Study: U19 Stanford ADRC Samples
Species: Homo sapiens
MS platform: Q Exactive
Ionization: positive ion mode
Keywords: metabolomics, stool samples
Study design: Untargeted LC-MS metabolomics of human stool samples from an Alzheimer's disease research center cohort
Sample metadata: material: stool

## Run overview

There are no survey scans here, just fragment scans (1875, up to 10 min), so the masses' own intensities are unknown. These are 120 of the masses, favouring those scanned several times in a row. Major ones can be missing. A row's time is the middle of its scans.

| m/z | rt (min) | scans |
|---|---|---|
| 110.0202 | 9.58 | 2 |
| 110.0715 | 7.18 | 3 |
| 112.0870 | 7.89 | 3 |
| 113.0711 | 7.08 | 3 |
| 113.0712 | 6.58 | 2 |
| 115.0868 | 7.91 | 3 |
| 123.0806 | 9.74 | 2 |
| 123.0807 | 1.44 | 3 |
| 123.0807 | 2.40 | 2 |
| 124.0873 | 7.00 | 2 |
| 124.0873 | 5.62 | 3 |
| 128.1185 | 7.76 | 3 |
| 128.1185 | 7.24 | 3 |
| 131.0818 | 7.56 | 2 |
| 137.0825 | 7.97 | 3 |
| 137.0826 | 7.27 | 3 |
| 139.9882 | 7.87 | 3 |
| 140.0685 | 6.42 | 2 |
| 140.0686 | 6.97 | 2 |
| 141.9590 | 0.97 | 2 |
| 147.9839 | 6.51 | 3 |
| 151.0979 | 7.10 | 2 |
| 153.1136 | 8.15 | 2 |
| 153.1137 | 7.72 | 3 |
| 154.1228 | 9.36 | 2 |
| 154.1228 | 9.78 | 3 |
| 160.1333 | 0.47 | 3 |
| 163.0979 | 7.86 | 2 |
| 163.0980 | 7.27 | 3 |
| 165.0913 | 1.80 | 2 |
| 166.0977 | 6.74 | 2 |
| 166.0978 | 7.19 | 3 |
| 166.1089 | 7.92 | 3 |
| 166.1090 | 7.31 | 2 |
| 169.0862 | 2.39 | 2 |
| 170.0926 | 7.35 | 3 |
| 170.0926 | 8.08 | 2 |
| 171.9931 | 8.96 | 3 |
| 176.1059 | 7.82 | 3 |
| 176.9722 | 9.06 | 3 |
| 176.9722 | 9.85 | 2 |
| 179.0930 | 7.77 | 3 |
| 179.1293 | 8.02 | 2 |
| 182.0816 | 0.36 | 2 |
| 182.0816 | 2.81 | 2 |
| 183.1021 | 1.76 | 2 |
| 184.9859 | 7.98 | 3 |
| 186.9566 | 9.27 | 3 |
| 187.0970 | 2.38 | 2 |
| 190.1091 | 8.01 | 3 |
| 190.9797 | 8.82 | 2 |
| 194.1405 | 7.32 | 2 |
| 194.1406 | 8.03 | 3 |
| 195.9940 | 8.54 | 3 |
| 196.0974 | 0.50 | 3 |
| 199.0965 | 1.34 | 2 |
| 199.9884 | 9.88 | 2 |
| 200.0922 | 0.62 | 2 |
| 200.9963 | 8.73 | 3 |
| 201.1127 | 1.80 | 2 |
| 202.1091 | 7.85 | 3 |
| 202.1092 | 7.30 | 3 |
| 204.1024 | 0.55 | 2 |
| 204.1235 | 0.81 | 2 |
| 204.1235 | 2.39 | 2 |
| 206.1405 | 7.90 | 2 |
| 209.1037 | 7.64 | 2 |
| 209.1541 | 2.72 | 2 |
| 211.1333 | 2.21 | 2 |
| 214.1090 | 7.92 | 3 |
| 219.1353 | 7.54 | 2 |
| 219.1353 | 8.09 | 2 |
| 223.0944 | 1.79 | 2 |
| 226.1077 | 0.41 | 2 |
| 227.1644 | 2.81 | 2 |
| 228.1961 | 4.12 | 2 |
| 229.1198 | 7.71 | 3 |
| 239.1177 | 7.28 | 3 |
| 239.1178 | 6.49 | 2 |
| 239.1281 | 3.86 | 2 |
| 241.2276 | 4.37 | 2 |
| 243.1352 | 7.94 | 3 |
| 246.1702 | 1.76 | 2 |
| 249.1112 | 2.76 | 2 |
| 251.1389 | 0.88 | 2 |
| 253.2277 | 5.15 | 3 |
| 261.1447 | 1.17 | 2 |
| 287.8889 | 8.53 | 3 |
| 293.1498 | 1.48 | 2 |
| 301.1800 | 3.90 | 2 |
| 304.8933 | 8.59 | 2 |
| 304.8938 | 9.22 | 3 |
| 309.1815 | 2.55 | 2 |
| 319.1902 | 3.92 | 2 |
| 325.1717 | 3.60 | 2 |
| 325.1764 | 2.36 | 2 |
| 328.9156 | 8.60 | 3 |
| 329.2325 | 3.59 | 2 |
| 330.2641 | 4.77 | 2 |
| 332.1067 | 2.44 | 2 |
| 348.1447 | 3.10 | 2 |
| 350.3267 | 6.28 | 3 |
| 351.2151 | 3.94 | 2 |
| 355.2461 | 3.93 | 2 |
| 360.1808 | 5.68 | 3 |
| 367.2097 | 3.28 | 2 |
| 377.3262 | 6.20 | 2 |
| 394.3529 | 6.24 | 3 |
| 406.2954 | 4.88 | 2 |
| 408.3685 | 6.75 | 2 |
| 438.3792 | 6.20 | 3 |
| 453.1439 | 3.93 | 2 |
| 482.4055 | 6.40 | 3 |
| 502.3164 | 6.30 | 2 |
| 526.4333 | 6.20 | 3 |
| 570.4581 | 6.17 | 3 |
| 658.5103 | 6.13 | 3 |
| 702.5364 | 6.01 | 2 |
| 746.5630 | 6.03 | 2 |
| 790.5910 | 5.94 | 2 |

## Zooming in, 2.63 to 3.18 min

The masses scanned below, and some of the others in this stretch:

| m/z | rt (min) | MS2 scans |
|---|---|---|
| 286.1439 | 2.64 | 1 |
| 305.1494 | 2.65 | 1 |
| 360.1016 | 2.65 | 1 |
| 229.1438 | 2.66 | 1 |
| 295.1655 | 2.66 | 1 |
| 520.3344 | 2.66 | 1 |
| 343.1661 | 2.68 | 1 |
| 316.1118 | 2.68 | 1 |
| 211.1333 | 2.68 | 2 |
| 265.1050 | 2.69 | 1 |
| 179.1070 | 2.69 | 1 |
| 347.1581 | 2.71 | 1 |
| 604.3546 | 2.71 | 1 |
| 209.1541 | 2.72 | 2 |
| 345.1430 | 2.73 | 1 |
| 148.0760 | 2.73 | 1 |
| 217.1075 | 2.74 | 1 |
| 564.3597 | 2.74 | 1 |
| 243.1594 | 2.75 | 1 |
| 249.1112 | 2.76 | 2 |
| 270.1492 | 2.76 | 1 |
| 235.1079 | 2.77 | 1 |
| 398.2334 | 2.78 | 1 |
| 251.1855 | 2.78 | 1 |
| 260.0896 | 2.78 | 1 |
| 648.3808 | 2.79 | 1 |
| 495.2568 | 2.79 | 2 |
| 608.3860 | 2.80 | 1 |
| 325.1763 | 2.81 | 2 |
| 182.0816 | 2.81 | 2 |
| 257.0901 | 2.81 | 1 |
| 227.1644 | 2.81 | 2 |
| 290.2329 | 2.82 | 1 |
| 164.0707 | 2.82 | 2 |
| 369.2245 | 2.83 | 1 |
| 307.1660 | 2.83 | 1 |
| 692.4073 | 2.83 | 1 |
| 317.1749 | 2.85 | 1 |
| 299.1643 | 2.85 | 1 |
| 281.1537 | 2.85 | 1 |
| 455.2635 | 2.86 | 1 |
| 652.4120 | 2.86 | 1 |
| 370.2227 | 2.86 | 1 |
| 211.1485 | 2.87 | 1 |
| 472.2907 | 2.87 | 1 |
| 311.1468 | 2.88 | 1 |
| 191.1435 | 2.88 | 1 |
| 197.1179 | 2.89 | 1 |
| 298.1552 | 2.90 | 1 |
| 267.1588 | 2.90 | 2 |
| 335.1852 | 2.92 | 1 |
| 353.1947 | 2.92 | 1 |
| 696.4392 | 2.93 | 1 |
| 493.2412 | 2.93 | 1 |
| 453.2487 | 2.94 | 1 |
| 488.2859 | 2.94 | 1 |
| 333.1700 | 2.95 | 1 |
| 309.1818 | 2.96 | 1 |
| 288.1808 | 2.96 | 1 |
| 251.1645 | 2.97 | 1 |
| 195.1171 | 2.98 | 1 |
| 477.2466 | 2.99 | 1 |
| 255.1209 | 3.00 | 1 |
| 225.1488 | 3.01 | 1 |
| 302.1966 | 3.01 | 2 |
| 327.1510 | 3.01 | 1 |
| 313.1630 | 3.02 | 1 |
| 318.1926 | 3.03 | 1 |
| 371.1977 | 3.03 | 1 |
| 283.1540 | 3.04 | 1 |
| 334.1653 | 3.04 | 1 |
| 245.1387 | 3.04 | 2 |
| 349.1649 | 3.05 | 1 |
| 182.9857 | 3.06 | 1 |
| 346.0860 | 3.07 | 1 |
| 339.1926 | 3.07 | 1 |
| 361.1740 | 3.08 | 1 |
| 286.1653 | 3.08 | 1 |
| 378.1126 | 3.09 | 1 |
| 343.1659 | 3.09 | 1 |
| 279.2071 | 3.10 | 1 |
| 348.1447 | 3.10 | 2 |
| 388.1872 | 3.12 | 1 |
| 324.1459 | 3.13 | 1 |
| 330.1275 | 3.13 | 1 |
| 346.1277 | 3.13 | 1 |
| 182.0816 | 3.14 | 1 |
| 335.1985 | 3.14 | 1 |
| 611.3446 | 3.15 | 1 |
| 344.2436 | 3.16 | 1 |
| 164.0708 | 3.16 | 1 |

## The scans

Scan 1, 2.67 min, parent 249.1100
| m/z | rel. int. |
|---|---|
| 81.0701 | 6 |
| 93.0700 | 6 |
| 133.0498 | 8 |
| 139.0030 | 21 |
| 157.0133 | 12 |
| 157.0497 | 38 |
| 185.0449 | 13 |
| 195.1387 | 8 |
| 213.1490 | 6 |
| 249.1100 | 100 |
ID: Ion formula probably C12H18NaO4+. This scan alone may not settle the call. (p = 0.79).
Fragment ions: 81.0701 C6H9+; 93.0700 C7H9+; 133.0498 C5H9O4+; 157.0497 C7H9O4+ (C5H9Na lost); 249.1100 C12H18NaO4+ (precursor)

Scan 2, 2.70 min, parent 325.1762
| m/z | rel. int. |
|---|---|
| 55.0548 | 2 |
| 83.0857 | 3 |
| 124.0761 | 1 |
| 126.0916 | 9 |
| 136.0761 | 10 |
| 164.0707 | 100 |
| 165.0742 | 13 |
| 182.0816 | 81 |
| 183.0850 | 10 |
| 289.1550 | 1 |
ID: C16H25N2O5+; most likely C16H24N2O5 as [M+H]+. No structure assigned. This scan alone may not settle the call. (p = 0.70).
Fragment ions: 126.0916 C7H12NO+; 136.0761 C8H10NO+; 164.0707 C9H10NO2+; 182.0816 C9H12NO3+

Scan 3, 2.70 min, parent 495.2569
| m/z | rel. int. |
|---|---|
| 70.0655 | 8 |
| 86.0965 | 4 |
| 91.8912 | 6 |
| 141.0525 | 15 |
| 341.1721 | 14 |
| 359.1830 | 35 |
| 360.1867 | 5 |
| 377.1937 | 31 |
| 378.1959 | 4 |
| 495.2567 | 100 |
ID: Small ions: 86.0965 C5H12N+, 70.0655 C4H8N+.

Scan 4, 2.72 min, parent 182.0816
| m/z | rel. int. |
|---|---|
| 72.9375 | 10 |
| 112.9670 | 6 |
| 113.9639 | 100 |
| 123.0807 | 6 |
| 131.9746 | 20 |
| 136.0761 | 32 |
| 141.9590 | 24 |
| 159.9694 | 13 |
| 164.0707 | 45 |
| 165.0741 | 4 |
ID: Ion formula probably C9H12NO3+. Some main peaks are unassigned, so the spectrum may be mixed.

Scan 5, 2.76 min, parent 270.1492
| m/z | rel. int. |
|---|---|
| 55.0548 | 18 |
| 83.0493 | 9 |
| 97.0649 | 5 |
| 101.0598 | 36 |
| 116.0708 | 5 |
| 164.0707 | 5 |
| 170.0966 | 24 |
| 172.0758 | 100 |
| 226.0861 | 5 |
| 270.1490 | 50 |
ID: The ion is C17H20NO2+. (p = 0.92).
Fragment ions: 55.0548 C4H7+; 83.0493 C5H7O+; 97.0649 C6H9O+; 101.0598 C5H9O2+; 116.0708 C5H10NO2+; 164.0707 C9H10NO2+; 170.0966 C12H12N+; 172.0758 C11H10NO+ (C6H10O lost); 226.0861 C14H12NO2+ (C3H8 lost); 270.1490 C17H20NO2+ (precursor)

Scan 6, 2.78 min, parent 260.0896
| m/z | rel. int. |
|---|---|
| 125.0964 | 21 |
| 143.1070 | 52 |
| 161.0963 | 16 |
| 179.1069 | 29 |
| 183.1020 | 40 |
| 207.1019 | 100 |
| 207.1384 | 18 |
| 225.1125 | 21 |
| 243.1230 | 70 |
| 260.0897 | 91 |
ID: C12H15NNaO4+; most likely C12H15NO4 as [M+Na]+. No structure assigned. This ion alone may not settle the call. (p = 0.91).
Fragment ions: 125.0964 C8H13O+; 161.0963 C11H13O+ (CH2NNaO3 lost); 179.1069 C11H15O2+ (CNNaO2 lost); 183.1020 C10H15O3+ (C2NNaO lost); 207.1019 C12H15O3+ (NNaO lost); 260.0897 C12H15NNaO4+ (precursor)

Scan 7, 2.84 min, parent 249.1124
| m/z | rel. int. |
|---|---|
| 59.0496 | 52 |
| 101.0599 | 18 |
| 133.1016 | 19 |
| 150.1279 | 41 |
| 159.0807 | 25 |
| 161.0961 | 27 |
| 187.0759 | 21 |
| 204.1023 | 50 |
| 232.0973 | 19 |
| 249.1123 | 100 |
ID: C14H17O4+; most likely C14H16O4 as [M+H]+. No structure assigned. (p = 0.84).
Structure candidates for C14H16O4 [M+H]+, most likely first: 0.07 Mycorradicin, CC(C=CC(=O)O)=CC=CC=C(C)C=CC(=O)O; 0.06 Gelastatin B, CC=CC=CC=C1C=C(CCC(=O)O)C(=O)OC1; 0.87 something else
Fragment ions: 59.0496 C3H7O+; 101.0599 C5H9O2+; 133.1016 C10H13+; 159.0807 C11H11O+ (C3H6O3 lost); 161.0961 C11H13O+ (C3H4O3 lost); 187.0759 C12H11O2+ (C2H6O2 lost); 249.1123 C14H17O4+ (precursor)

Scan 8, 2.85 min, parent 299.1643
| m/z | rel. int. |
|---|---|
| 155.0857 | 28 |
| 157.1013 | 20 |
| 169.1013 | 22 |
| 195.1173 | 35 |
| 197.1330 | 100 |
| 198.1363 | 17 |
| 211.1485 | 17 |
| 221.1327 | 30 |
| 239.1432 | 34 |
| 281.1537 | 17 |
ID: The ion is C19H23O3+. (p = 1.00).
Fragment ions: 155.0857 C12H11+; 157.1013 C12H13+; 169.1013 C13H13+; 195.1173 C15H15+; 197.1330 C15H17+; 211.1485 C16H19+ (C3H4O3 lost); 221.1327 C17H17+ (C2H6O3 lost); 239.1432 C17H19O+ (C2H4O2 lost); 281.1537 C19H21O2+ (H2O lost)

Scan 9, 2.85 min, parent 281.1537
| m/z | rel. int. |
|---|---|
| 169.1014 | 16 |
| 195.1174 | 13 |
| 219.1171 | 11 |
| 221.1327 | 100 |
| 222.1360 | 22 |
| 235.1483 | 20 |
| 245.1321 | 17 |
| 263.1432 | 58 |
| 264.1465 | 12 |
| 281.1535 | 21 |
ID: The ion is C19H21O2+. (p = 1.00).
Fragment ions: 169.1014 C13H13+; 195.1174 C15H15+ (C4H6O2 lost); 219.1171 C17H15+ (C2H6O2 lost); 221.1327 C17H17+ (C2H4O2 lost); 235.1483 C18H19+ (CH2O2 lost); 245.1321 C19H17+ (2 H2O lost); 263.1432 C19H19O+ (H2O lost); 281.1535 C19H21O2+ (precursor)

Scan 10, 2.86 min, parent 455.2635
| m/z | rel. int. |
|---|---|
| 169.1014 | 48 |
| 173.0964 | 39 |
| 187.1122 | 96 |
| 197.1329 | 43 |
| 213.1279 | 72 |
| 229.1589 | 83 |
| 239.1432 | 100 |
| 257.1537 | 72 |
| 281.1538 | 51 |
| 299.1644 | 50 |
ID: Small ions: 169.1014 C13H13+.

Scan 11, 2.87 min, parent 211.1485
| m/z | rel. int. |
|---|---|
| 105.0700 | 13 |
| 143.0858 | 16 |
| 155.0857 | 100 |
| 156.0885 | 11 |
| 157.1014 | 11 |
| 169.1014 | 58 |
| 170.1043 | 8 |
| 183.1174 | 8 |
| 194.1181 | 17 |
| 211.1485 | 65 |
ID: The ion is C16H19+. (p = 0.99).
Structure candidates for C16H20O [M+H-H2O]+, most likely first: 0.11 13-methyl-4,4-bisnor-8,11,13-podocarpatrien-3-one, Cc1ccc2c(c1)CCC1CC(=O)CCC21C; 0.89 something else
Fragment ions: 105.0700 C8H9+; 143.0858 C11H11+ (C5H8 lost); 155.0857 C12H11+ (C4H8 lost); 157.1014 C12H13+ (C4H6 lost); 169.1014 C13H13+ (C3H6 lost); 183.1174 C14H15+ (C2H4 lost); 211.1485 C16H19+ (precursor)

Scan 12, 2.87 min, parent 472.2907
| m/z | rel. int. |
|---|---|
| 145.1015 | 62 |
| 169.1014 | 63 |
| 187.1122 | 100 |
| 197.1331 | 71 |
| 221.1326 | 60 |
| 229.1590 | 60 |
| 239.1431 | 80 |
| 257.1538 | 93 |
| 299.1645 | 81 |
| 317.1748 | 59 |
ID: C24H42NO8+; most likely C24H38O8 as [M+NH4]+. No structure assigned. (p = 0.97).
Fragment ions: 145.1015 C11H13+; 169.1014 C13H13+; 187.1122 C13H15O+; 197.1331 C15H17+; 221.1326 C17H17+; 229.1590 C16H21O+; 239.1431 C17H19O+; 257.1538 C17H21O2+

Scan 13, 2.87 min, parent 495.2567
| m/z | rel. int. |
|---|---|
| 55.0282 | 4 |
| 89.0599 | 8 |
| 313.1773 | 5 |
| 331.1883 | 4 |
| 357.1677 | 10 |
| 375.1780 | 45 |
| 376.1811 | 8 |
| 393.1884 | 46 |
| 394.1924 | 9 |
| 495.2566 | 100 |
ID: C24H40NaO9+; most likely C24H40O9 as [M+Na]+. No structure assigned. (p = 0.96).
Fragment ions: 89.0599 C4H9O2+; 313.1773 C18H26NaO3+; 331.1883 C18H28NaO4+; 375.1780 C19H28NaO6+; 393.1884 C19H30NaO7+; 495.2566 C24H40NaO9+ (precursor)

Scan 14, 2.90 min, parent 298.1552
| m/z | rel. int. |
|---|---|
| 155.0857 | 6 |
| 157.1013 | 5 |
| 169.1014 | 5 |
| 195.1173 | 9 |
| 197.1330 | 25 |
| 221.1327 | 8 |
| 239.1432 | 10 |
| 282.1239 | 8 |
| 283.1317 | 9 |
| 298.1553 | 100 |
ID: C17H20N3O2+; most likely C17H19N3O2 as [M+H]+. No structure assigned. (p = 0.85).
Fragment ions: 155.0857 C12H11+; 157.1013 C12H13+; 169.1014 C13H13+; 195.1173 C15H15+; 197.1330 C15H17+; 282.1239 C16H16N3O2+ (CH4 lost); 283.1317 C16H17N3O2+•; 298.1553 C17H20N3O2+ (precursor)

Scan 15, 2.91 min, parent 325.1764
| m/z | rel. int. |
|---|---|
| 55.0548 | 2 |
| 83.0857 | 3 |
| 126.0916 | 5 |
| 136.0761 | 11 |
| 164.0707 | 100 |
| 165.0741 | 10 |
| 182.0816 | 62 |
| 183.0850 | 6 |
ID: Ion formula probably C16H25N2O5+. This ion alone may not settle the call. (p = 0.73).
Fragment ions: 126.0916 C7H12NO+; 136.0761 C8H10NO+; 164.0707 C9H10NO2+; 182.0816 C9H12NO3+

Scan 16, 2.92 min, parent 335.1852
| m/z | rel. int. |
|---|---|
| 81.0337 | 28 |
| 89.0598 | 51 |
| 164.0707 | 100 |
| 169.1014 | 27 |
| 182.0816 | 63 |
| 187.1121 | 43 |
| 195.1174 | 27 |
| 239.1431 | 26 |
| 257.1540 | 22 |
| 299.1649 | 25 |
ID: The ion is C19H27O5+. (p = 1.00).
Fragment ions: 81.0337 C5H5O+; 169.1014 C13H13+; 187.1121 C13H15O+; 239.1431 C17H19O+; 257.1540 C17H21O2+ (C2H6O3 lost); 299.1649 C19H23O3+ (2 H2O lost)

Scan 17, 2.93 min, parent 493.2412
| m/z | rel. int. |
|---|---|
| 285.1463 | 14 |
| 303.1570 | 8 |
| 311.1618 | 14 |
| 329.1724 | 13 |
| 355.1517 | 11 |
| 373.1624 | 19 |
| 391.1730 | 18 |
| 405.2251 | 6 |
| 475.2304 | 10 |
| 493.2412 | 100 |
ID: Precursor loses H2O to 475.2304.

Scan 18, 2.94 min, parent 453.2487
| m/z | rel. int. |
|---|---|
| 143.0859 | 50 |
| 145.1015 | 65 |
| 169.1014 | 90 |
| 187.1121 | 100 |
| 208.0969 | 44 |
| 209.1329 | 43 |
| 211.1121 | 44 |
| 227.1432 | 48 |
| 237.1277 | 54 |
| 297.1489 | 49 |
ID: Small ions: 169.1014 C13H13+, 145.1015 C11H13+, 143.0859 C11H11+.

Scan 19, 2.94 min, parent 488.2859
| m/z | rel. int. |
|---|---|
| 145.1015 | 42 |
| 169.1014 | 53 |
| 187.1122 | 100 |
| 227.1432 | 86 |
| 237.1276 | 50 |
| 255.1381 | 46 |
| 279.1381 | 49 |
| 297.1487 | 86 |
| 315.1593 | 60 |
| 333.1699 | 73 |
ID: Small ions: 169.1014 C13H13+, 145.1015 C11H13+.

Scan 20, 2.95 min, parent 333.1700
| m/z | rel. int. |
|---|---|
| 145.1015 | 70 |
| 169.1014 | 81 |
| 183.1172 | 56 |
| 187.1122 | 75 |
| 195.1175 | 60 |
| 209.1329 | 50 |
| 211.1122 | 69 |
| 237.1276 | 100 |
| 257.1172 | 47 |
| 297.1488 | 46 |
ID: The ion is C19H25O5+. (p = 0.99).
Fragment ions: 145.1015 C11H13+; 169.1014 C13H13+; 183.1172 C14H15+; 187.1122 C13H15O+; 195.1175 C15H15+; 209.1329 C16H17+; 211.1122 C15H15O+; 237.1276 C17H17O+; 257.1172 C16H17O3+ (C3H8O2 lost); 297.1488 C19H21O3+ (2 H2O lost)

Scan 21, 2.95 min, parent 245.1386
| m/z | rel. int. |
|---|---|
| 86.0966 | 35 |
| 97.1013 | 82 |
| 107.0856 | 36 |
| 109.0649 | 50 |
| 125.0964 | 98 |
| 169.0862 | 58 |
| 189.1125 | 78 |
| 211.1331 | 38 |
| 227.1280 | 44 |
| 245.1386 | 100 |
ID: Precursor loses H2O to 227.1280. Small ions: 125.0964 C8H13O+, 109.0649 C7H9O+, 107.0856 C8H11+, 97.1013 C7H13+, 86.0966 C5H12N+.

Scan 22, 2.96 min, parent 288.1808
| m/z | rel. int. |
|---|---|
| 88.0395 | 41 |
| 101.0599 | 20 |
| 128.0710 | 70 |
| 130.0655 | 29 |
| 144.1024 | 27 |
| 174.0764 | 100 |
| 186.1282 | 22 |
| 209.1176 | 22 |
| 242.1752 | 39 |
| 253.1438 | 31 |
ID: C14H26NO5+; most likely C14H25NO5 as [M+H]+. No structure assigned. (p = 0.84).
Fragment ions: 88.0395 C3H6NO2+; 101.0599 C5H9O2+; 128.0710 C6H10NO2+; 130.0655 C9H8N+; 144.1024 C7H14NO2+; 174.0764 C7H12NO4+; 186.1282 C13H16N+; 209.1176 C12H17O3+; 242.1752 C13H24NO3+ (CH2O2 lost); 253.1438 C14H21O4+ (H2O + NH3 lost)

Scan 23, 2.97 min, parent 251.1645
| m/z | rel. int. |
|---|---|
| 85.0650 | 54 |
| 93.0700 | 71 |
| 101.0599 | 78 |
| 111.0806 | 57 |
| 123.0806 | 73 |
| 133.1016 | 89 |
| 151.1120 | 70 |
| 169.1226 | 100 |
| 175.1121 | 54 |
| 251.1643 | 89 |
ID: The ion is C15H23O3+. (p = 1.00).
Fragment ions: 85.0650 C5H9O+; 93.0700 C7H9+; 101.0599 C5H9O2+; 111.0806 C7H11O+; 123.0806 C8H11O+; 133.1016 C10H13+; 151.1120 C10H15O+; 169.1226 C10H17O2+ (C5H6O lost); 175.1121 C12H15O+ (C3H8O2 lost); 251.1643 C15H23O3+ (precursor)

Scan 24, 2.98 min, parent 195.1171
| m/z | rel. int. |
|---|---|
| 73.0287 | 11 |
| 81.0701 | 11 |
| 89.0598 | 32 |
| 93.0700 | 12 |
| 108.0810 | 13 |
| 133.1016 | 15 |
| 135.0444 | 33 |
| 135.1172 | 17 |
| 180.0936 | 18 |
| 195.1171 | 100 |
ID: Ion formula probably C15H15+. The call may need more than this one scan.

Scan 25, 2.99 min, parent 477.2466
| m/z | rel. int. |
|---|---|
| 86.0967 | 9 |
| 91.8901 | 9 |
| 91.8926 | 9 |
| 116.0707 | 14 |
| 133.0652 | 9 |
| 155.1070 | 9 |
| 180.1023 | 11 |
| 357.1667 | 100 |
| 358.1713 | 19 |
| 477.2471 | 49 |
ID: Small ions: 155.1070 C9H15O2+, 116.0707 C5H10NO2+, 86.0967 C5H12N+.

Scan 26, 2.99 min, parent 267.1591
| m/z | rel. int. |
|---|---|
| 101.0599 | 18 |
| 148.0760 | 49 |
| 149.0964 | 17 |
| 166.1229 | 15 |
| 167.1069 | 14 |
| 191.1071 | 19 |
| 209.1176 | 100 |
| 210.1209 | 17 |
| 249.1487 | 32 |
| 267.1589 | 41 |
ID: C15H23O4+; most likely C15H22O4 as [M+H]+. No structure assigned. (p = 0.80).
Fragment ions: 101.0599 C5H9O2+; 149.0964 C10H13O+; 167.1069 C10H15O2+; 191.1071 C12H15O2+ (C3H8O2 lost); 209.1176 C12H17O3+ (C3H6O lost); 249.1487 C15H21O3+ (H2O lost); 267.1589 C15H23O4+ (precursor)

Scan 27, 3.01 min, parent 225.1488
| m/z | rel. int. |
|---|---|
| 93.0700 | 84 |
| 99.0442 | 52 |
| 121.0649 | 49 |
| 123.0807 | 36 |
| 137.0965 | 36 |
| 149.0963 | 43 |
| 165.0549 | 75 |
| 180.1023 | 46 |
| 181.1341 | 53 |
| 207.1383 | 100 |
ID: The ion is C13H21O3+. (p = 0.98).
Fragment ions: 93.0700 C7H9+; 99.0442 C5H7O2+; 121.0649 C8H9O+; 123.0807 C8H11O+; 137.0965 C9H13O+ (C4H8O2 lost); 149.0963 C10H13O+ (C3H8O2 lost); 207.1383 C13H19O2+ (H2O lost)

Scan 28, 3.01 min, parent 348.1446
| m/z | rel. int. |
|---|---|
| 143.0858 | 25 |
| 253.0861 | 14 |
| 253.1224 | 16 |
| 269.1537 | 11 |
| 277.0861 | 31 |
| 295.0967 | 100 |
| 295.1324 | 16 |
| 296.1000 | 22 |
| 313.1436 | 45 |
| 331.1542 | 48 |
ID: C18H22NO6+; most likely C18H18O6 as [M+NH4]+. No structure assigned. (p = 0.93).
Fragment ions: 143.0858 C11H11+; 253.0861 C16H13O3+; 253.1224 C17H17O2+ (CH5NO4 lost); 277.0861 C18H13O3+; 295.0967 C18H15O4+ (2 H2O + NH3 lost)

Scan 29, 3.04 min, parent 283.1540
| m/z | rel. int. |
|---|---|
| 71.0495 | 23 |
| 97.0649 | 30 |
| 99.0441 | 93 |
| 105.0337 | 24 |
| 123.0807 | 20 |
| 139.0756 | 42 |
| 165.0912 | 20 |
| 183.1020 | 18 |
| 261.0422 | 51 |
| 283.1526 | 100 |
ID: Small ions: 123.0807 C8H11O+, 99.0441 C5H7O2+, 97.0649 C6H9O+, 71.0495 C4H7O+.

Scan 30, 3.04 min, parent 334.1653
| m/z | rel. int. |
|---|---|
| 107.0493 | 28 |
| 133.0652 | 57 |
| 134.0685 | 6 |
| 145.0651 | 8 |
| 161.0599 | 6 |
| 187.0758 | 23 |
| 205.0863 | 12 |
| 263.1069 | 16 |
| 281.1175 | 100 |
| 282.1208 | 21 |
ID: C18H24NO5+; most likely C18H20O5 as [M+NH4]+. No structure assigned. (p = 0.98).
Fragment ions: 107.0493 C7H7O+; 133.0652 C9H9O+; 145.0651 C10H9O+; 161.0599 C10H9O2+; 187.0758 C12H11O2+; 205.0863 C12H13O3+; 263.1069 C18H15O2+; 281.1175 C18H17O3+ (2 H2O + NH3 lost)

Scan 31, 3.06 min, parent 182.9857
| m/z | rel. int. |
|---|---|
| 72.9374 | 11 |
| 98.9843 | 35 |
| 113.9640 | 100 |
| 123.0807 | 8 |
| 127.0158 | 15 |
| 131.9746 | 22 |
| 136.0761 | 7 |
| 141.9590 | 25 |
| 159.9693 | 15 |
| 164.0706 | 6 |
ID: Reads as inorganic or metal-containing ion. (p = 0.80)

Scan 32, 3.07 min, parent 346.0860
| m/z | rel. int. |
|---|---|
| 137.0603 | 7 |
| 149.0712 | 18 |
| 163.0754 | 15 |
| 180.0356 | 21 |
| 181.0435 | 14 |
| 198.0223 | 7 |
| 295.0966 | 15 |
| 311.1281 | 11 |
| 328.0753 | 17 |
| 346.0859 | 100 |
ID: C16H16N3O4S+; most likely C16H15N3O4S as [M+H]+. No structure assigned. (p = 0.85).
Structure candidates for C16H15N3O4S [M+H]+, most likely first: 0.08 COc1ccc2nc(SCc3[nH]cc(C)c(=O)c3C(=O)O)[nH]c2c1 (in silico); 0.07 COc1ccc2nc(SCc3[nH]cc(C(=O)O)c(=O)c3C)[nH]c2c1 (in silico); 0.85 something else
Fragment ions: 137.0603 C8H9O2+; 149.0712 C8H9N2O+; 163.0754 C10H11O2+; 180.0356 C8H8N2OS+•; 181.0435 C8H9N2OS+; 198.0223 C8H8NO3S+; 295.0966 C16H13N3O3+•; 328.0753 C16H14N3O3S+ (H2O lost); 346.0859 C16H16N3O4S+ (precursor)

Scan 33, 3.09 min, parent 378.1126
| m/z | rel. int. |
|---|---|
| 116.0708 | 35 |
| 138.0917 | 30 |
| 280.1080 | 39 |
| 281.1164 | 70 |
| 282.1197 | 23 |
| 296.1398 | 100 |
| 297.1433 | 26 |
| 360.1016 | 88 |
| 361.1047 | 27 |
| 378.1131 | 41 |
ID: [M+H]+ of C17H19N3O5S; best candidate, uncertain: COc1ccc2nc(S(=O)(=O)Cc3ncc(CO)c(OC)c3C)[nH]c2c1. (p = 0.67).
Structure candidates for C17H19N3O5S [M+H]+, most likely first: 0.67 COc1ccc2nc(S(=O)(=O)Cc3ncc(CO)c(OC)c3C)[nH]c2c1; 0.33 something else
Fragment ions: 116.0708 C5H10NO2+; 138.0917 C8H12NO+; 280.1080 C16H14N3O2+; 281.1164 C16H15N3O2+•; 296.1398 C17H18N3O2+ (H2O3S lost); 360.1016 C17H18N3O4S+ (H2O lost); 378.1131 C17H20N3O5S+ (precursor)

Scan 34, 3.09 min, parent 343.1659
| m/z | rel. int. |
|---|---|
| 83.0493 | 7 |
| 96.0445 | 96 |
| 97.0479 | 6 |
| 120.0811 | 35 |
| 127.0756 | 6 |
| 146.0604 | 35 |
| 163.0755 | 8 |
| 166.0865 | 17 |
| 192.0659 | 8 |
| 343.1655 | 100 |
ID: C19H23N2O4+; most likely C19H22N2O4 as [M+H]+. No structure assigned. (p = 0.84). Class: Carboxylic acids and derivatives.
Fragment ions: 83.0493 C5H7O+; 96.0445 C5H6NO+; 120.0811 C8H10N+; 127.0756 C7H11O2+; 146.0604 C9H8NO+; 163.0755 C10H11O2+; 166.0865 C9H12NO2+; 192.0659 C10H10NO3+; 343.1655 C19H23N2O4+ (precursor)

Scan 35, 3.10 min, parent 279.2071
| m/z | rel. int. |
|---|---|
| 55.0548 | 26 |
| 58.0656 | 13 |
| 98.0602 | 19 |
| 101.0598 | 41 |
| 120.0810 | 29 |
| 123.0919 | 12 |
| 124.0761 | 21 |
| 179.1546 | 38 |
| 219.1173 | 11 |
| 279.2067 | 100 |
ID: Ion formula probably C16H27N2O2+. (p = 0.84).
Fragment ions: 55.0548 C4H7+; 58.0656 C3H8N+; 98.0602 C5H8NO+; 101.0598 C5H9O2+; 120.0810 C8H10N+; 123.0919 C7H11N2+; 124.0761 C7H10NO+; 179.1546 C11H19N2+; 279.2067 C16H27N2O2+ (precursor)

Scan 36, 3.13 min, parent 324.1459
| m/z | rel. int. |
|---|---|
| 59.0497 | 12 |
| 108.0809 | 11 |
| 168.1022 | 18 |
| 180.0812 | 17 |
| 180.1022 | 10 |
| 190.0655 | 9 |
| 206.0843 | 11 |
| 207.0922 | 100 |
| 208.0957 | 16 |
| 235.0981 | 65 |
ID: Small ions: 108.0809 C7H10N+, 59.0497 C3H7O+.

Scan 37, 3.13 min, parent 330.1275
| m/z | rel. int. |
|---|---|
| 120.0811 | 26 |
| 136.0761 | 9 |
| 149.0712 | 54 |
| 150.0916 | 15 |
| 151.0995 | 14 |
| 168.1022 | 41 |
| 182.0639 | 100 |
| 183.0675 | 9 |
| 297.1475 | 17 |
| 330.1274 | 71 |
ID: C17H19N3O2S, seen as [M+H]+. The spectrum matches Ufiprazole, COc1ccc2nc(SCc3ncc(C)c(OC)c3C)[nH]c2c1 (MSI level 2). Class: Benzimidazoles.
Fragment ions: 120.0811 C8H10N+; 136.0761 C8H10NO+; 149.0712 C8H9N2O+; 150.0916 C9H12NO+; 151.0995 C9H13NO+•; 168.1022 C9H14NO2+; 182.0639 C9H12NOS+; 297.1475 C17H19N3O2+•; 330.1274 C17H20N3O2S+ (precursor)

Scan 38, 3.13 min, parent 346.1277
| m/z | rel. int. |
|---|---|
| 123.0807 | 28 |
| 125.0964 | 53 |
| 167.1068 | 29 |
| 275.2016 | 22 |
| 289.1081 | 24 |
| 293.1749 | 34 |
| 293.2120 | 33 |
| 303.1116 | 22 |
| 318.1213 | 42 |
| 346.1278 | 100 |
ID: Small ions: 125.0964 C8H13O+, 123.0807 C8H11O+.

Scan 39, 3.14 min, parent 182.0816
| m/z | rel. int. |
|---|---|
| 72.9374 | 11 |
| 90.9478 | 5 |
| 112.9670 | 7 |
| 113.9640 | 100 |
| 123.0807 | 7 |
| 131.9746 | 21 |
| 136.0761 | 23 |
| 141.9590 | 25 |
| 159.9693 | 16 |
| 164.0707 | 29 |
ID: Ion formula probably C9H12NO3+. Some main peaks are unassigned, so the spectrum may be mixed.

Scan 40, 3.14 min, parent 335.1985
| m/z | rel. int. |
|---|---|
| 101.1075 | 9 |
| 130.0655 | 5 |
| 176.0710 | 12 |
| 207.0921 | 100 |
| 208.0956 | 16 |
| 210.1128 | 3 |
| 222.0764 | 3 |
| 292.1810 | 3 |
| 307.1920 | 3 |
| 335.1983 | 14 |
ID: C19H23N6+; most likely C19H22N6 as [M+H]+. No structure assigned. (p = 0.97). Class: Benzene and substituted derivatives.
Structure candidates for C19H22N6 [M+H]+, most likely first: 0.29 CCCCC(N)=NCc1ccc(-c2ccccc2-c2nn[nH]n2)cc1; 0.17 CN1CCN(Cc2ccc(-c3ccccc3-c3nn[nH]n3)cc2)CC1; 0.54 something else
Fragment ions: 101.1075 C5H13N2+; 130.0655 C9H8N+; 207.0921 C14H11N2+; 335.1983 C19H23N6+ (precursor)

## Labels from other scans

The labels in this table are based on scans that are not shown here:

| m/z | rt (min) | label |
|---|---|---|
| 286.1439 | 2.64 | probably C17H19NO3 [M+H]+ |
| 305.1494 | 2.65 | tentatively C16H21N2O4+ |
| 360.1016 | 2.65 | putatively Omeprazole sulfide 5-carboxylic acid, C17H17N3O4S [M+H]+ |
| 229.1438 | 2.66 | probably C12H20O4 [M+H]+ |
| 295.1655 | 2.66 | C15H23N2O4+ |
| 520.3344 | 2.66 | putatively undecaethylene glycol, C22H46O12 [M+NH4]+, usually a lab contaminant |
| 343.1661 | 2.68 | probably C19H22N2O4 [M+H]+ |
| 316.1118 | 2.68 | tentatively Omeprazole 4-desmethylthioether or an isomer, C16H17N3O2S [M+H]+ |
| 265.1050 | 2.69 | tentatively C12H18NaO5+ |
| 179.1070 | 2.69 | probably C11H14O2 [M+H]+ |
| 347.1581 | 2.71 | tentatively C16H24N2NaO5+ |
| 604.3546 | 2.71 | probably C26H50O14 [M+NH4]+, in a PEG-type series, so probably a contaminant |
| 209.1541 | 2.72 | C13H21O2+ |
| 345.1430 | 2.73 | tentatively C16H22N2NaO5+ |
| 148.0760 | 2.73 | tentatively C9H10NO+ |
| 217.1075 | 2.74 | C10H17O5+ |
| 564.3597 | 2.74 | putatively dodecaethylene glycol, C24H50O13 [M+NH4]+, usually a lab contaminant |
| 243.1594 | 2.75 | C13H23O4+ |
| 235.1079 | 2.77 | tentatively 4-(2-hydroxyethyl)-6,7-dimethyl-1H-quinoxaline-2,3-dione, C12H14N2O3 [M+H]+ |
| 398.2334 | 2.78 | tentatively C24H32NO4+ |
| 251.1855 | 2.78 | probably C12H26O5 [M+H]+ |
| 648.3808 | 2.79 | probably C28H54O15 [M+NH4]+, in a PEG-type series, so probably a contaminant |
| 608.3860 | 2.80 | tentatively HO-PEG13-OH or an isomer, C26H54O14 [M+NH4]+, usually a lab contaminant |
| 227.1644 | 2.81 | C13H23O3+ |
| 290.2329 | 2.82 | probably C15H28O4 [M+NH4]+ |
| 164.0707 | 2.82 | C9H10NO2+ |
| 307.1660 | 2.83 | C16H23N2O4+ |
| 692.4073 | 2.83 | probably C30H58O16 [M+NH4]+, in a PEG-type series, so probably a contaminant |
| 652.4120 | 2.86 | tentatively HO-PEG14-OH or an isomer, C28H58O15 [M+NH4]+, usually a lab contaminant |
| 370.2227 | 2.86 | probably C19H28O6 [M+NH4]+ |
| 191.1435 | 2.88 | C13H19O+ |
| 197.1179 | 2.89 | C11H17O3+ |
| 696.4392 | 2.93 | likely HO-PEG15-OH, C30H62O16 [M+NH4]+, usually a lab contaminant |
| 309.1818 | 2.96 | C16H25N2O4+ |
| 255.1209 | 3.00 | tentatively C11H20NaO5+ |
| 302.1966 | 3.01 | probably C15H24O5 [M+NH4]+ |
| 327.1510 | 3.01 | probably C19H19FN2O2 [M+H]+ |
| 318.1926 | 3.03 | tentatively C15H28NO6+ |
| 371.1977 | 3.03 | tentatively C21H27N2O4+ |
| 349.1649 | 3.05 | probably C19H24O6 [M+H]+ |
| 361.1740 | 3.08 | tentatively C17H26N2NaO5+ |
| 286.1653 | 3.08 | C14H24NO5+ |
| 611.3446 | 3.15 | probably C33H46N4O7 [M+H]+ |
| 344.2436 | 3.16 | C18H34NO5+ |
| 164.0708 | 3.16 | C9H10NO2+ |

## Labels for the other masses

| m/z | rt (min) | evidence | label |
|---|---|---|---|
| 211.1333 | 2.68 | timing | probably [M+H-H2O]+ of the molecule that gives 229.1438 (C12H20O4) |
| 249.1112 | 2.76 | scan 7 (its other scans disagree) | probably C14H16O4 [M+H]+ |
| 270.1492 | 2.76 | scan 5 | C17H20NO2+ |
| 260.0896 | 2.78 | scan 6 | probably C12H15NO4 [M+Na]+ |
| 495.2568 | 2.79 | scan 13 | probably C24H40O9 [M+Na]+ |
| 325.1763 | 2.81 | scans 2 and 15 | probably C16H24N2O5 [M+H]+ |
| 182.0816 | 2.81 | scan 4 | tentatively C9H12NO3+ (the spectrum may be mixed) |
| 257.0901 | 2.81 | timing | probably [M+Na]+ of the molecule that gives 235.1079 (C12H14N2O3) |
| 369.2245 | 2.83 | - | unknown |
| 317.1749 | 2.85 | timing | probably [M+H-2H2O]+ of the molecule that gives 370.2227 (C19H28O6) |
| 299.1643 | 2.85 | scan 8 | C19H23O3+ |
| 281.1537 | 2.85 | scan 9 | C19H21O2+ |
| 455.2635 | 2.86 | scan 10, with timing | probably [M+H]+ of the molecule that gives 472.2907 (C24H38O8) |
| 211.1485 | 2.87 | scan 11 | C16H19+ |
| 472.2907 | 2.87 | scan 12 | probably C24H38O8 [M+NH4]+ |
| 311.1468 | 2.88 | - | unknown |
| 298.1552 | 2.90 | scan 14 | probably C17H19N3O2 [M+H]+ |
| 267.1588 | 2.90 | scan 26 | probably C15H22O4 [M+H]+ |
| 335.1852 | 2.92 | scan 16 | C19H27O5+ |
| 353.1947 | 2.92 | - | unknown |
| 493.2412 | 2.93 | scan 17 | unknown |
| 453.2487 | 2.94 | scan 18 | unknown |
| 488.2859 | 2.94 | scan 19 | unknown |
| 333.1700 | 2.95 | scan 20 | C19H25O5+ |
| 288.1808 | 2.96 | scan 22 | probably C14H25NO5 [M+H]+ |
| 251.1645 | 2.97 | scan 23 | C15H23O3+ |
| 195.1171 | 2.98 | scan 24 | tentatively C15H15+ |
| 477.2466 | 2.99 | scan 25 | unknown |
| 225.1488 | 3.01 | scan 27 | C13H21O3+ |
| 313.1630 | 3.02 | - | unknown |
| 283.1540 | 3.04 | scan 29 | unknown |
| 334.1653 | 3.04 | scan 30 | probably C18H20O5 [M+NH4]+ |
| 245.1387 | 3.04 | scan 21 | unknown |
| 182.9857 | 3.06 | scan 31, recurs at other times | probably an inorganic or metal-containing ion (perhaps background, or a peak's tail) |
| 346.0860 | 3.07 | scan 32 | probably C16H15N3O4S [M+H]+ |
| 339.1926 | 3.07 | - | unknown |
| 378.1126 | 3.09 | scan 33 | tentatively COc1ccc2nc(S(=O)(=O)Cc3ncc(CO)c(OC)c3C)[nH]c2c1, C17H19N3O5S [M+H]+ |
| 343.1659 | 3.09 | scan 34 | probably C19H22N2O4 [M+H]+ |
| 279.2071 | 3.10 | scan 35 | tentatively C16H27N2O2+ |
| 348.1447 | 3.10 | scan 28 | probably C18H18O6 [M+NH4]+ |
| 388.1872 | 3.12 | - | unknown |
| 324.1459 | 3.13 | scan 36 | unknown |
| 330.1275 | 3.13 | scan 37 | putatively Ufiprazole, C17H19N3O2S [M+H]+ |
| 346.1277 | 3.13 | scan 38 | unknown |
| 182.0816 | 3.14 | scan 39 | tentatively C9H12NO3+ (the spectrum may be mixed) |
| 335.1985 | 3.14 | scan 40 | probably C19H22N6 [M+H]+ |

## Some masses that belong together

- At 2.66 min, 2 masses probably come from one molecule, C12H20O4: 229.1438 [M+H]+ and 211.1333 [M+H-H2O]+.
- At 2.77 min, 2 masses probably come from one molecule, tentatively 4-(2-hydroxyethyl)-6,7-dimethyl-1H-quinoxaline-2,3-dione (C12H14N2O3): 235.1079 [M+H]+ and 257.0901 [M+Na]+.
- At 2.86 min, 2 masses probably come from one molecule, C19H28O6: 370.2227 [M+NH4]+ and 317.1749 [M+H-2H2O]+.
- At 2.87 min, 2 masses probably come from one molecule, C24H38O8: 472.2907 [M+NH4]+ and 455.2635 [M+H]+.